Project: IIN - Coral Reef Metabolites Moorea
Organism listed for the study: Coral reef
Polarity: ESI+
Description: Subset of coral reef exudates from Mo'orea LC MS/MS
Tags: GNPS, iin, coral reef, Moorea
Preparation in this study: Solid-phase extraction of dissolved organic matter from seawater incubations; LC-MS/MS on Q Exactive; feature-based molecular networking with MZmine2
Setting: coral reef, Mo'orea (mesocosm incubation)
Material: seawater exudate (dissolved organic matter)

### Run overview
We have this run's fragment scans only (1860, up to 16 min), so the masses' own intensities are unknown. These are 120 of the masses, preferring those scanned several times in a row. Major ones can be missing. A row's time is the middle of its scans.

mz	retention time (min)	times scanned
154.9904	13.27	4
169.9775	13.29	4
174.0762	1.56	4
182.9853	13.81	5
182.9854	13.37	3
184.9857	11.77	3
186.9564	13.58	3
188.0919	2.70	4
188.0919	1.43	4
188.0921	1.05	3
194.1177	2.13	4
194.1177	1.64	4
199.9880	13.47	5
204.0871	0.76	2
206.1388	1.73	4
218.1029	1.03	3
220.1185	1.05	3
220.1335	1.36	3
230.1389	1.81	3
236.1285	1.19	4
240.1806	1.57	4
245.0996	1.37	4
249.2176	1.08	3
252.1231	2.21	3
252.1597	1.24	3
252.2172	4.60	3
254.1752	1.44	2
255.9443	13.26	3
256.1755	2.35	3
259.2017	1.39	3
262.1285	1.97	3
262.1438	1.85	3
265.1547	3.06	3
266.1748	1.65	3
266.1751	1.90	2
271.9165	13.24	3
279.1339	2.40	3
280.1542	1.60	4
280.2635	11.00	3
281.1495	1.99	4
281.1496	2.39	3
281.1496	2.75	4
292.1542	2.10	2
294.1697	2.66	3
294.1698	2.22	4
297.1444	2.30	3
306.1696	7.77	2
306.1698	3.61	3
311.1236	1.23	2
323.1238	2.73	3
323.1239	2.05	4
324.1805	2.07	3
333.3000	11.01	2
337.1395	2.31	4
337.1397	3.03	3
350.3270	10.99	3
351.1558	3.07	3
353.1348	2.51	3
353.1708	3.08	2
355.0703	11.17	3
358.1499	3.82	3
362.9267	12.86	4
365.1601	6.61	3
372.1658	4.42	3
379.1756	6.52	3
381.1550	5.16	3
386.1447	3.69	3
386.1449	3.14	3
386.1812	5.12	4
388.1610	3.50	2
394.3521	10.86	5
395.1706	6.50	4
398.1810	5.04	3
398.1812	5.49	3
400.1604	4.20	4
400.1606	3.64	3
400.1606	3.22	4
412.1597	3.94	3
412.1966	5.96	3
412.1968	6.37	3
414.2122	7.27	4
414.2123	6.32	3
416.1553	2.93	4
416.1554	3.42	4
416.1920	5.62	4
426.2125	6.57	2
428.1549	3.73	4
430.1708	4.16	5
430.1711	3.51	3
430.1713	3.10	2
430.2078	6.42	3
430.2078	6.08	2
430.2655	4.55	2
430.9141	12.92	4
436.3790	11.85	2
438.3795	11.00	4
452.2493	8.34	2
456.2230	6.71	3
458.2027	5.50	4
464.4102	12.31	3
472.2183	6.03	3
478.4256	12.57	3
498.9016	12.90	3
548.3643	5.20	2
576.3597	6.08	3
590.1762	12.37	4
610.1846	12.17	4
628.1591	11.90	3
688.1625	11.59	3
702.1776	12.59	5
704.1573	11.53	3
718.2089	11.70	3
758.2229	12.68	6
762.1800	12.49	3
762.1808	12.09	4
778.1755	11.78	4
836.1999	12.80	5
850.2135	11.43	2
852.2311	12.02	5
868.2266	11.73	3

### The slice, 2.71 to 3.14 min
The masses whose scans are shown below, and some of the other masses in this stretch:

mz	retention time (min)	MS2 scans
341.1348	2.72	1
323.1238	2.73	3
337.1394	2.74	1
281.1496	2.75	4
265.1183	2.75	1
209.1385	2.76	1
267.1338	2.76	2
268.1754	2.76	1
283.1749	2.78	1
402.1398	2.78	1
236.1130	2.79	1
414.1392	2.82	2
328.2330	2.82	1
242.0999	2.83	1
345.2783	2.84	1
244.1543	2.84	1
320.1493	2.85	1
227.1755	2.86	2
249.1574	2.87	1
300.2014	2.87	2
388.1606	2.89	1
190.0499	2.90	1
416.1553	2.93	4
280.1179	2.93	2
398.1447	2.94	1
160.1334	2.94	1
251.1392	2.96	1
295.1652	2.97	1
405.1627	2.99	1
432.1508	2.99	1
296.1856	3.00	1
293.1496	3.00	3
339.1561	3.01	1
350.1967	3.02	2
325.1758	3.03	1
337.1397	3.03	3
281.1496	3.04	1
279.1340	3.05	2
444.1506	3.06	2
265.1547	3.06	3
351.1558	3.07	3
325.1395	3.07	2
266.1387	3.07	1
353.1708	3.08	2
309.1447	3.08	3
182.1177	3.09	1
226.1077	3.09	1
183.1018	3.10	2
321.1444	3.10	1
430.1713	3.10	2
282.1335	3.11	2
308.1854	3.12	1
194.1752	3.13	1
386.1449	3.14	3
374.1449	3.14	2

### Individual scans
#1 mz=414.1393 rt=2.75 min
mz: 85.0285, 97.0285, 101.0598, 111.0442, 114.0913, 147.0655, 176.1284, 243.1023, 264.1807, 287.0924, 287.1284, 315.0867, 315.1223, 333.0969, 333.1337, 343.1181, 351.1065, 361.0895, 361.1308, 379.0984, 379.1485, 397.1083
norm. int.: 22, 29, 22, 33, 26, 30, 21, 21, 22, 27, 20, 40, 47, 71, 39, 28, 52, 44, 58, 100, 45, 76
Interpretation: Ion formula C18H24NO10+; adduct and structure open.
Assigned peaks: 351.1065: C17H19O8+ loss of CH5NO2 | 333.0969: C17H17O7+ | 315.0867: C17H15O6+ | 287.1284: C17H19O4+ | 287.0924: C16H15O5+ | 243.1023: C15H15O3+ | 176.1284: C8H18NO3+ | 147.0655: C6H11O4+ | 111.0442: C6H7O2+ | 101.0598: C5H9O2+ | 97.0285: C5H5O2+ | 85.0285: C4H5O2+

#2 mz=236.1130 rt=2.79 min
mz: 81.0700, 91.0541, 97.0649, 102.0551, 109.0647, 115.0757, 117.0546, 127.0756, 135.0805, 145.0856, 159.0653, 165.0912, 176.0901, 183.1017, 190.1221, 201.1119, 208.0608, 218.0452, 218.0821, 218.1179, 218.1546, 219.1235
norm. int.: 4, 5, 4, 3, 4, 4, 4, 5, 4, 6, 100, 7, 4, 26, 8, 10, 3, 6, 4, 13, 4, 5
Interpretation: Best ion formula, uncertain: C9H18NO6+.
Assigned peaks: 159.0653: C7H11O4+ loss of C2H7NO2 | 145.0856: C7H13O3+ loss of C2H5NO3 | 127.0756: C7H11O2+ | 115.0757: C6H11O2+ | 91.0541: C7H7+

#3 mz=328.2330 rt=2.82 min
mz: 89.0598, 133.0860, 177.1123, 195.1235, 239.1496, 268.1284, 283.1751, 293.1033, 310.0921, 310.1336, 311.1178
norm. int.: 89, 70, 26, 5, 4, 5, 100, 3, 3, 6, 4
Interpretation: Likely formula C14H30O7 ([M+NH4]+, ion C14H34NO7+).
Assigned peaks: 283.1751: C12H27O7+ loss of C2H7N | 239.1496: C10H23O6+ loss of C4H11NO | 195.1235: C8H19O5+ | 177.1123: C8H17O4+ | 133.0860: C6H13O3+ | 89.0598: C4H9O2+

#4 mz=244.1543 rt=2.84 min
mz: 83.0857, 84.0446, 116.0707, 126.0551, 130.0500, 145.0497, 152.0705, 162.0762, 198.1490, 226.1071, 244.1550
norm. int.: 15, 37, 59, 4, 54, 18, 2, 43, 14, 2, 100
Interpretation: Ion formula C12H22NO4+; adduct and structure open. Class: Carboxylic acids and derivatives.
Assigned peaks: 244.1550: C12H22NO4+ precursor | 198.1490: C11H20NO2+ loss of CH2O2 | 162.0762: C6H12NO4+ loss of C6H10 | 145.0497: C6H9O4+ loss of C6H13N | 130.0500: C5H8NO3+ | 126.0551: C6H8NO2+ | 116.0707: C5H10NO2+ | 84.0446: C4H6NO+ | 83.0857: C6H11+

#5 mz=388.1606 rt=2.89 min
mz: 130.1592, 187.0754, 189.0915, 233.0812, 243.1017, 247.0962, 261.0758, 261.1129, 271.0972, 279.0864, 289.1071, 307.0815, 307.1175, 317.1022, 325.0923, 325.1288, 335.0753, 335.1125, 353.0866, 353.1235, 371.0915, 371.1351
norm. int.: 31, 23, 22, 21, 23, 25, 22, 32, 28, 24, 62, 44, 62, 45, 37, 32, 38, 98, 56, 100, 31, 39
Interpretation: Ion formula C17H26NO9+; adduct and structure open.
Assigned peaks: 371.1351: C17H23O9+ loss of NH3 | 353.1235: C17H21O8+ loss of H2O + NH3 | 335.1125: C17H19O7+ loss of 2 H2O + NH3 | 325.1288: C16H21O7+ loss of CH5NO2 | 325.0923: C15H17O8+ | 317.1022: C17H17O6+ | 307.1175: C16H19O6+ | 307.0815: C15H15O7+ | 289.1071: C16H17O5+ | 279.0864: C14H15O6+ | 271.0972: C16H15O4+ | 261.1129: C15H17O4+ | 261.0758: C14H13O5+ | 247.0962: C14H15O4+ | 243.1017: C15H15O3+ | 189.0915: C12H13O2+ | 187.0754: C12H11O2+

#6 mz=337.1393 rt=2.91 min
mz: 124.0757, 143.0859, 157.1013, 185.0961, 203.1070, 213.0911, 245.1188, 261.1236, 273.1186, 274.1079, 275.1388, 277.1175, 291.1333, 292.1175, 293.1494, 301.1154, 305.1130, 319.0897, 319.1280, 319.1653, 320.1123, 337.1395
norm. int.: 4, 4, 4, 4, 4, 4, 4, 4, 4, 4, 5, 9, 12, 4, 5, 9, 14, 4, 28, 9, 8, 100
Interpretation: Ion formula C16H21N2O6+; adduct and structure open.
Assigned peaks: 337.1395: C16H21N2O6+ precursor | 320.1123: C16H18NO6+ loss of NH3 | 319.1280: C16H19N2O5+ loss of H2O | 305.1130: C15H17N2O5+ loss of CH4O | 293.1494: C15H21N2O4+ loss of CO2 | 292.1175: C15H18NO5+ loss of CH3NO | 291.1333: C15H19N2O4+ loss of CH2O2 | 277.1175: C14H17N2O4+ loss of C2H4O2 | 275.1388: C15H19N2O3+ loss of CH2O3 | 274.1079: C15H16NO4+ loss of CH5NO2 | 261.1236: C14H17N2O3+ loss of C2H4O3 | 213.0911: C14H13O2+ | 203.1070: C13H15O2+ | 185.0961: C13H13O+ | 157.1013: C12H13+ | 143.0859: C11H11+ | 124.0757: C7H10NO+

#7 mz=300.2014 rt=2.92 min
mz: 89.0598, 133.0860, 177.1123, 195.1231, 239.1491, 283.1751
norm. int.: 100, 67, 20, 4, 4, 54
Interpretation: C12H26O7, seen as [M+NH4]+; assigned to Hexaethylene glycol, OCCOCCOCCOCCOCCOCCO. Class: Organooxygen compounds.
Assigned peaks: 283.1751: C12H27O7+ loss of NH3 | 133.0860: C6H13O3+ (piece *CCOCCOCCO) | 89.0598: C4H9O2+ (piece *CCOCCO)
Possible structures for C12H26O7 [M+NH4]+ (probability): 95% Hexaethylene glycol, OCCOCCOCCOCCOCCOCCO | 5% none of these

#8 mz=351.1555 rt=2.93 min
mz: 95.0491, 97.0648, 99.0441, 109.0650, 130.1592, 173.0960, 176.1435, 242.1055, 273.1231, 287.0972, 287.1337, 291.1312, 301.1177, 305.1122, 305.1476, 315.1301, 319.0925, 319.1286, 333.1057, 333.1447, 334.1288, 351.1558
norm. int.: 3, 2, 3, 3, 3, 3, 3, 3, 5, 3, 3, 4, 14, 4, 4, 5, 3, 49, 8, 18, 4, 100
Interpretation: Best ion formula, uncertain: C17H23N2O6+.
Assigned peaks: 351.1558: C17H23N2O6+ precursor | 334.1288: C17H20NO6+ loss of NH3 | 333.1447: C17H21N2O5+ loss of H2O | 319.1286: C16H19N2O5+ loss of CH4O | 305.1122: C15H17N2O5+ loss of C2H6O | 301.1177: C16H17N2O4+ | 273.1231: C15H17N2O3+ loss of C2H6O3 | 176.1435: C12H18N+ | 173.0960: C12H13O+ | 109.0650: C7H9O+ | 99.0441: C5H7O2+ | 97.0648: C6H9O+ | 95.0491: C6H7O+

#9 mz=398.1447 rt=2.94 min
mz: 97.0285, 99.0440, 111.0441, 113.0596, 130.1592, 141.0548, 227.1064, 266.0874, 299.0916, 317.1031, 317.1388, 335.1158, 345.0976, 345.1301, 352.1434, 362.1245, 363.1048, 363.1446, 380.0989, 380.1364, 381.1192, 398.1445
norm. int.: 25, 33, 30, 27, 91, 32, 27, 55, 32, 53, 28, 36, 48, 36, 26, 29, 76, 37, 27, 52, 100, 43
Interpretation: Ion formula C18H24NO9+; adduct and structure open.
Assigned peaks: 398.1445: C18H24NO9+ precursor | 381.1192: C18H21O9+ loss of NH3 | 362.1245: C18H20NO7+ loss of 2 H2O | 345.0976: C18H17O7+ loss of 2 H2O + NH3 | 317.1031: C17H17O6+ | 299.0916: C17H15O5+ | 266.0874: C9H16NO8+ | 227.1064: C15H15O2+ | 141.0548: C7H9O3+ | 113.0596: C6H9O2+ | 111.0441: C6H7O2+ | 99.0440: C5H7O2+ | 97.0285: C5H5O2+

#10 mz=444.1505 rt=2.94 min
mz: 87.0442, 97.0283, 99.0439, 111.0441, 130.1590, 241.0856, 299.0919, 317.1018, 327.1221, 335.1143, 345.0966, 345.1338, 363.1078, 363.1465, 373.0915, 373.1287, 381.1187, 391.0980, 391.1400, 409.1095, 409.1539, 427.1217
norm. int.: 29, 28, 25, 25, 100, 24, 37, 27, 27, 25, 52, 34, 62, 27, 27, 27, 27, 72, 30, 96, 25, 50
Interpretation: Ion formula C19H26NO11+; adduct and structure open.
Assigned peaks: 381.1187: C18H21O9+ loss of CH5NO2 | 373.0915: C19H17O8+ | 363.1078: C18H19O8+ | 345.0966: C18H17O7+ | 317.1018: C17H17O6+ | 299.0919: C17H15O5+ | 241.0856: C15H13O3+ | 111.0441: C6H7O2+ | 99.0439: C5H7O2+ | 97.0283: C5H5O2+ | 87.0442: C4H7O2+

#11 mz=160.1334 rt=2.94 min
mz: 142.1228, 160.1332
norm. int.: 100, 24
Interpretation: Ion formula C8H18NO2+; adduct and structure open.
Assigned peaks: 160.1332: C8H18NO2+ precursor | 142.1228: C8H16NO+ loss of H2O

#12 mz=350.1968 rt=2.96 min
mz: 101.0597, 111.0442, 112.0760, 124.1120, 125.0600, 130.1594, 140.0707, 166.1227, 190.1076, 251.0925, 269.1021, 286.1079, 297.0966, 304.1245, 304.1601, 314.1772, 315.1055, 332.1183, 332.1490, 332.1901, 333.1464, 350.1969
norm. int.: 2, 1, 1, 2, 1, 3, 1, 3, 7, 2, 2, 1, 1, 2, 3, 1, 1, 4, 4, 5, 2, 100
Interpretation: Best ion formula, uncertain: C19H28NO5+. This scan alone may not settle the call.

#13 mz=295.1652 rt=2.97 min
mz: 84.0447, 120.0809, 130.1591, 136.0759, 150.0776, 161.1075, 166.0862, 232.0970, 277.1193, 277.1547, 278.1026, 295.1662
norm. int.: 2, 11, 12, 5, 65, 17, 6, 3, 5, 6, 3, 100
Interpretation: Best ion formula, uncertain: C15H23N2O4+.

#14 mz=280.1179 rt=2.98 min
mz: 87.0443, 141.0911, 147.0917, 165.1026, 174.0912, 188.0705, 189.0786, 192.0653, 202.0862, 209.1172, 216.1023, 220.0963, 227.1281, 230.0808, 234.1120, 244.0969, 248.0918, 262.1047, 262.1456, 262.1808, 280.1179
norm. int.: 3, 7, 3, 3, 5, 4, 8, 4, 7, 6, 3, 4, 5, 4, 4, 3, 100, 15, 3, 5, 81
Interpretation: Ion formula C14H18NO5+; adduct and structure open.
Assigned peaks: 280.1179: C14H18NO5+ precursor | 248.0918: C13H14NO4+ loss of CH4O | 230.0808: C13H12NO3+ | 209.1172: C12H17O3+ loss of C2HNO2 | 202.0862: C12H12NO2+ loss of C2H6O3 | 174.0912: C11H12NO+ | 141.0911: C8H13O2+

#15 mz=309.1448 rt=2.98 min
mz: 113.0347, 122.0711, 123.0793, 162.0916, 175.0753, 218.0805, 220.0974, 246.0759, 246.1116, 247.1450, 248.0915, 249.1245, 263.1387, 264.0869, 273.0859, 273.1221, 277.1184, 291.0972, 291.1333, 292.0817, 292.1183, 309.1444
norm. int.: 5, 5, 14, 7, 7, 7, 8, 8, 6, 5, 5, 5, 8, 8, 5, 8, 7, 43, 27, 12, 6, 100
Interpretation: Ion formula C15H21N2O5+; adduct and structure open.
Assigned peaks: 309.1444: C15H21N2O5+ precursor | 292.1183: C15H18NO5+ loss of NH3 | 291.1333: C15H19N2O4+ loss of H2O | 277.1184: C14H17N2O4+ loss of CH4O | 264.0869: C13H14NO5+ loss of C2H7N | 263.1387: C14H19N2O3+ loss of CH2O2 | 249.1245: C13H17N2O3+ loss of C2H4O2 | 248.0915: C13H14NO4+ loss of C2H7NO | 247.1450: C14H19N2O2+ loss of CH2O3 | 246.0759: C13H12NO4+ | 220.0974: C12H14NO3+ loss of C3H7NO2 | 218.0805: C12H12NO3+ loss of C3H9NO2 | 175.0753: C11H11O2+ | 162.0916: C10H12NO+ | 113.0347: C4H5N2O2+

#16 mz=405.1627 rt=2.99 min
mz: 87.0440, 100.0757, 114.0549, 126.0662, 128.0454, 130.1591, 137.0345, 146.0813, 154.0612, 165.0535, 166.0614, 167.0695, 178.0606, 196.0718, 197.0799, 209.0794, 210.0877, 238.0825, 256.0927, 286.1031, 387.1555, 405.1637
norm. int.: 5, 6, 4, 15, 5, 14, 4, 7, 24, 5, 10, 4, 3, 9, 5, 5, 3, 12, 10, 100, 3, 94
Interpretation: By mass alone: 154.0612 C6H8N3O2+, 146.0813 C6H12NO3+, 130.1591 C8H20N+, 126.0662 C5H8N3O+, 100.0757 C5H10NO+. Tentative formulas, best first: C15H25N4O9+, score 0.17.

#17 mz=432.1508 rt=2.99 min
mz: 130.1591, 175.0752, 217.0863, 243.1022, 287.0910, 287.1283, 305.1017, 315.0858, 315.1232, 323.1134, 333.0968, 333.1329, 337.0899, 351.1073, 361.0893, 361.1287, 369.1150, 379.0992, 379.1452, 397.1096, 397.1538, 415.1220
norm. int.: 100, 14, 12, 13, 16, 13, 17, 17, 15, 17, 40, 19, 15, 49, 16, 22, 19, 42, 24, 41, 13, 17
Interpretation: Ion formula C18H26NO11+; adduct and structure open.
Assigned peaks: 351.1073: C17H19O8+ | 333.0968: C17H17O7+ | 323.1134: C16H19O7+ | 315.0858: C17H15O6+ | 305.1017: C16H17O6+ | 287.1283: C17H19O4+ | 287.0910: C16H15O5+ | 243.1022: C15H15O3+ | 217.0863: C13H13O3+ | 175.0752: C11H11O2+

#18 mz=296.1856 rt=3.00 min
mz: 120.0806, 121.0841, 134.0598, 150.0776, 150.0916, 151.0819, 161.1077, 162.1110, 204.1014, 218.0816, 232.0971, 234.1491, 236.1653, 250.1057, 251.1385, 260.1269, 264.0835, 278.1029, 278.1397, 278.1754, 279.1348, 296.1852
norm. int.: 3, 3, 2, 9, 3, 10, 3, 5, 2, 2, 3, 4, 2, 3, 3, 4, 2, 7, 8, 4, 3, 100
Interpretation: Best ion formula, uncertain: C16H26NO4+. This scan alone may not settle the call.

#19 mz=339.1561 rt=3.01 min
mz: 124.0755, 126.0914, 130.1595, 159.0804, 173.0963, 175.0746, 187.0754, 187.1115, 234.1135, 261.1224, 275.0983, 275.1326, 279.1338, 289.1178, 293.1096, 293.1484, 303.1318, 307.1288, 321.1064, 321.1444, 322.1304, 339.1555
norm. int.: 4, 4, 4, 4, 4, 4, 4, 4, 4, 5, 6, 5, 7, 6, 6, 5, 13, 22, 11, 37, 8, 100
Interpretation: Ion formula C16H23N2O6+; adduct and structure open.
Assigned peaks: 339.1555: C16H23N2O6+ precursor | 321.1444: C16H21N2O5+ loss of H2O | 307.1288: C15H19N2O5+ loss of CH4O | 289.1178: C15H17N2O4+ | 279.1338: C14H19N2O4+ loss of C2H4O2 | 234.1135: C13H16NO3+ | 187.1115: C13H15O+ | 187.0754: C12H11O2+ | 175.0746: C11H11O2+ | 173.0963: C12H13O+ | 159.0804: C11H11O+ | 126.0914: C7H12NO+ | 124.0755: C7H10NO+
Possible structures for C16H22N2O6 [M+H]+ (probability): 11% Pyriferine b, C=C1CCC(OC)C(=O)C1=C(O)C1(C)NC(=O)CCC(N)C(=O)O1 | 89% none of these

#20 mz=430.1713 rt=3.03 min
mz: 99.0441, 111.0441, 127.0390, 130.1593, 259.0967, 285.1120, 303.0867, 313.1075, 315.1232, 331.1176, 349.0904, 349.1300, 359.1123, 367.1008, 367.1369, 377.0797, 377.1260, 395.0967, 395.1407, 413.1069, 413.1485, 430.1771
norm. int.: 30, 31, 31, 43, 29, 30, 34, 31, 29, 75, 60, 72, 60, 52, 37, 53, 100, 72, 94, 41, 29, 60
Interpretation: By mass alone: 130.1593 C8H20N+, 127.0390 C6H7O3+, 111.0441 C6H7O2+, 99.0441 C5H7O2+.

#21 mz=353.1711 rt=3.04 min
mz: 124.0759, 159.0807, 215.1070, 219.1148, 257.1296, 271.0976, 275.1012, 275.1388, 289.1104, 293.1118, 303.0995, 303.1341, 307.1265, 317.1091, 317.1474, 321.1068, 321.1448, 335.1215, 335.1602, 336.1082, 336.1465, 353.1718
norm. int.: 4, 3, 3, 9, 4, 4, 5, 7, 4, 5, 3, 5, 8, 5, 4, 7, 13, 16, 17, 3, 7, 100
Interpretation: Neutral losses: H2O to 335.1602, CH4O to 321.1448. By mass alone: 124.0759 C7H10NO+.

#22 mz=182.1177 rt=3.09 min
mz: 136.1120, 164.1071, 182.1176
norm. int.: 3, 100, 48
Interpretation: Likely formula C10H15NO2 ([M+H]+, ion C10H16NO2+).
Assigned peaks: 182.1176: C10H16NO2+ precursor | 164.1071: C10H14NO+ loss of H2O

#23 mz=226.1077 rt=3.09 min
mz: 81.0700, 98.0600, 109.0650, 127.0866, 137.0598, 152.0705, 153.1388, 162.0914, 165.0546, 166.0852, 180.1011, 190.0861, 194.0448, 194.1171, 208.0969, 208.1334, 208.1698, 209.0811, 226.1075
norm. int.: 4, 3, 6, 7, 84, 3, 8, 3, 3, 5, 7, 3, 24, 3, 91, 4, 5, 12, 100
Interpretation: Likely formula C11H15NO4 ([M+H]+, ion C11H16NO4+).
Assigned peaks: 226.1075: C11H16NO4+ precursor | 209.0811: C11H13O4+ loss of NH3 | 208.0969: C11H14NO3+ loss of H2O | 180.1011: C10H14NO2+ loss of CH2O2 | 137.0598: C8H9O2+ loss of C3H7NO2 | 109.0650: C7H9O+ | 81.0700: C6H9+

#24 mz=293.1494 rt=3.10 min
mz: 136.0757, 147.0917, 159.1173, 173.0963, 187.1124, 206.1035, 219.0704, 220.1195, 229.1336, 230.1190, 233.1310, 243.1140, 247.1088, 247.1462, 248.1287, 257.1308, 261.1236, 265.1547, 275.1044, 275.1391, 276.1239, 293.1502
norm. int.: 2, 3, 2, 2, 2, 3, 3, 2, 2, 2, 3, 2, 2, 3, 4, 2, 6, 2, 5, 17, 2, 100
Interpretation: Likely formula C15H20N2O4 ([M+H]+, ion C15H21N2O4+).
Assigned peaks: 293.1502: C15H21N2O4+ precursor | 276.1239: C15H18NO4+ loss of NH3 | 275.1391: C15H19N2O3+ loss of H2O | 265.1547: C14H21N2O3+ loss of CO | 261.1236: C14H17N2O3+ loss of CH4O | 248.1287: C14H18NO3+ loss of CH3NO | 247.1088: C13H15N2O3+ loss of C2H6O | 243.1140: C14H15N2O2+ | 229.1336: C14H17N2O+ loss of CH2O2 + H2O | 187.1124: C13H15O+ | 173.0963: C12H13O+ | 159.1173: C12H15+ | 147.0917: C9H11N2+ | 136.0757: C8H10NO+

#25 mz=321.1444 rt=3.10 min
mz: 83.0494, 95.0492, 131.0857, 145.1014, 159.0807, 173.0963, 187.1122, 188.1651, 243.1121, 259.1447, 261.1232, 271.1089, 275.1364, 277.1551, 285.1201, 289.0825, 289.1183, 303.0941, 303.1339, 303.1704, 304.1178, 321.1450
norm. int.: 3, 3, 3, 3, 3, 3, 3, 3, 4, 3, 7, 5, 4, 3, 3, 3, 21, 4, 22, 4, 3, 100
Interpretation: Ion formula C16H21N2O5+; adduct and structure open.
Assigned peaks: 321.1450: C16H21N2O5+ precursor | 304.1178: C16H18NO5+ loss of NH3 | 303.1339: C16H19N2O4+ loss of H2O | 289.1183: C15H17N2O4+ loss of CH4O | 277.1551: C15H21N2O3+ loss of CO2 | 271.1089: C15H15N2O3+ | 261.1232: C14H17N2O3+ loss of C2H4O2 | 259.1447: C15H19N2O2+ loss of CH2O3 | 243.1121: C14H15N2O2+ loss of C2H6O3 | 187.1122: C13H15O+ | 173.0963: C12H13O+ | 159.0807: C11H11O+ | 145.1014: C11H13+ | 131.0857: C10H11+ | 95.0492: C6H7O+ | 83.0494: C5H7O+

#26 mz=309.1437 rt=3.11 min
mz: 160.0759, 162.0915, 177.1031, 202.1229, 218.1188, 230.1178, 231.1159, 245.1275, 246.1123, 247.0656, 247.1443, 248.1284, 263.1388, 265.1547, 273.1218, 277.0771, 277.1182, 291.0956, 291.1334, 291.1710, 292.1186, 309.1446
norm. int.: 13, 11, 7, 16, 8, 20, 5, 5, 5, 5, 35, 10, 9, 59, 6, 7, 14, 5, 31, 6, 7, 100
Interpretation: Ion formula C15H21N2O5+; adduct and structure open.
Assigned peaks: 309.1446: C15H21N2O5+ precursor | 292.1186: C15H18NO5+ loss of NH3 | 291.1334: C15H19N2O4+ loss of H2O | 277.1182: C14H17N2O4+ loss of CH4O | 265.1547: C14H21N2O3+ loss of CO2 | 263.1388: C14H19N2O3+ loss of CH2O2 | 248.1284: C14H18NO3+ loss of CH3NO2 | 247.1443: C14H19N2O2+ loss of CH2O3 | 246.1123: C14H16NO3+ loss of CH5NO2 | 230.1178: C14H16NO2+ loss of CH5NO3 | 202.1229: C13H16NO+ | 177.1031: C10H13N2O+ | 162.0915: C10H12NO+ | 160.0759: C10H10NO+

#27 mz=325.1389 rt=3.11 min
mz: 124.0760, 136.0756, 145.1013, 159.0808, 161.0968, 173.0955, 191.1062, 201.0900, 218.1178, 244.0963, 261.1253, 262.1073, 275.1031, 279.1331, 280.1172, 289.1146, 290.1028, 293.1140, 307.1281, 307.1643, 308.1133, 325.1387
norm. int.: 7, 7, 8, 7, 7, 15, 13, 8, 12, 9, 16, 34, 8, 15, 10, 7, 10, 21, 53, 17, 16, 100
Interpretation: Ion formula C15H21N2O6+; adduct and structure open.
Assigned peaks: 325.1387: C15H21N2O6+ precursor | 308.1133: C15H18NO6+ loss of NH3 | 307.1281: C15H19N2O5+ loss of H2O | 293.1140: C14H17N2O5+ loss of CH4O | 290.1028: C15H16NO5+ loss of H2O + NH3 | 280.1172: C14H18NO5+ loss of CH3NO | 279.1331: C14H19N2O4+ loss of CH2O2 | 275.1031: C14H15N2O4+ | 262.1073: C14H16NO4+ loss of CH5NO2 | 244.0963: C14H14NO3+ | 218.1178: C13H16NO2+ | 191.1062: C12H15O2+ | 173.0955: C12H13O+ | 161.0968: C11H13O+ | 159.0808: C11H11O+ | 145.1013: C11H13+ | 136.0756: C8H10NO+ | 124.0760: C7H10NO+

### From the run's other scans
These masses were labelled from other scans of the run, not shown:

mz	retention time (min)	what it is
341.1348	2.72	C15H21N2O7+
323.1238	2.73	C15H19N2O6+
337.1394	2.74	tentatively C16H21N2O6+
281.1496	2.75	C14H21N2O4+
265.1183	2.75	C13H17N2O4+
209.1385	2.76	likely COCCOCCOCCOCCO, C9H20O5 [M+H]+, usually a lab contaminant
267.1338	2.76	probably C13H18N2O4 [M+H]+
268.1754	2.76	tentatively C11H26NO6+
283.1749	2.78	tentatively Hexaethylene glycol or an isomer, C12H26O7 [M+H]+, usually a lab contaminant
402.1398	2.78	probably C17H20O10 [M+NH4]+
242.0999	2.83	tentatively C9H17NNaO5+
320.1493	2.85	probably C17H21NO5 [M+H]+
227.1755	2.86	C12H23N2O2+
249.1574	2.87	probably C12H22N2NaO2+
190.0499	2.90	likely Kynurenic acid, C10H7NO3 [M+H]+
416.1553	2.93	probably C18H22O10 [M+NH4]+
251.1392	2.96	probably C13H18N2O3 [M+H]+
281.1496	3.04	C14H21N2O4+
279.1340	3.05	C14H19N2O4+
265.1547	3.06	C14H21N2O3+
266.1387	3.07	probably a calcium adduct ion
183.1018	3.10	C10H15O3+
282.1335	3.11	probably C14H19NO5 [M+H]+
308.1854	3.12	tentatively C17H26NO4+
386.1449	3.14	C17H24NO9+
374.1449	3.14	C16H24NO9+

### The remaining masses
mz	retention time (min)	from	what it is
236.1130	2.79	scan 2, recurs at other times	tentatively C9H18NO6+ (perhaps background, or a peak's tail)
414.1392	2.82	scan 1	C18H24NO10+
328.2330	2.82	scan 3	probably C14H30O7 [M+NH4]+, in a PEG-type series, so probably a contaminant
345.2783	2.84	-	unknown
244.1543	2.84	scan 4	C12H22NO4+
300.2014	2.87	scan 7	Hexaethylene glycol, C12H26O7 [M+NH4]+, usually a lab contaminant
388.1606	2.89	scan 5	C17H26NO9+
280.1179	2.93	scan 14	C14H18NO5+
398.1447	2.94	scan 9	C18H24NO9+
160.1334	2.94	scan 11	C8H18NO2+
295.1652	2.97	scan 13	tentatively C15H23N2O4+
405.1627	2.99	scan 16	unknown
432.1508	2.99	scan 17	C18H26NO11+
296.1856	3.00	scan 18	tentatively C16H26NO4+
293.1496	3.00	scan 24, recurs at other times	probably C15H20N2O4 [M+H]+ (perhaps background, or a peak's tail)
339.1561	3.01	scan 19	C16H23N2O6+
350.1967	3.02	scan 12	tentatively C19H28NO5+
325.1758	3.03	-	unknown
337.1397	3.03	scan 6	C16H21N2O6+
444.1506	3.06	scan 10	C19H26NO11+
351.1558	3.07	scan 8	tentatively C17H23N2O6+
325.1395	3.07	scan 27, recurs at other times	C15H21N2O6+ (perhaps background, or a peak's tail)
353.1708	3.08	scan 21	unknown
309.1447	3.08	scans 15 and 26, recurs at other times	C15H21N2O5+ (perhaps background, or a peak's tail)
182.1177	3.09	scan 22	probably C10H15NO2 [M+H]+
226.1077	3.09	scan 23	probably C11H15NO4 [M+H]+
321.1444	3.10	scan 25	C16H21N2O5+
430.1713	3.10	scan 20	unknown
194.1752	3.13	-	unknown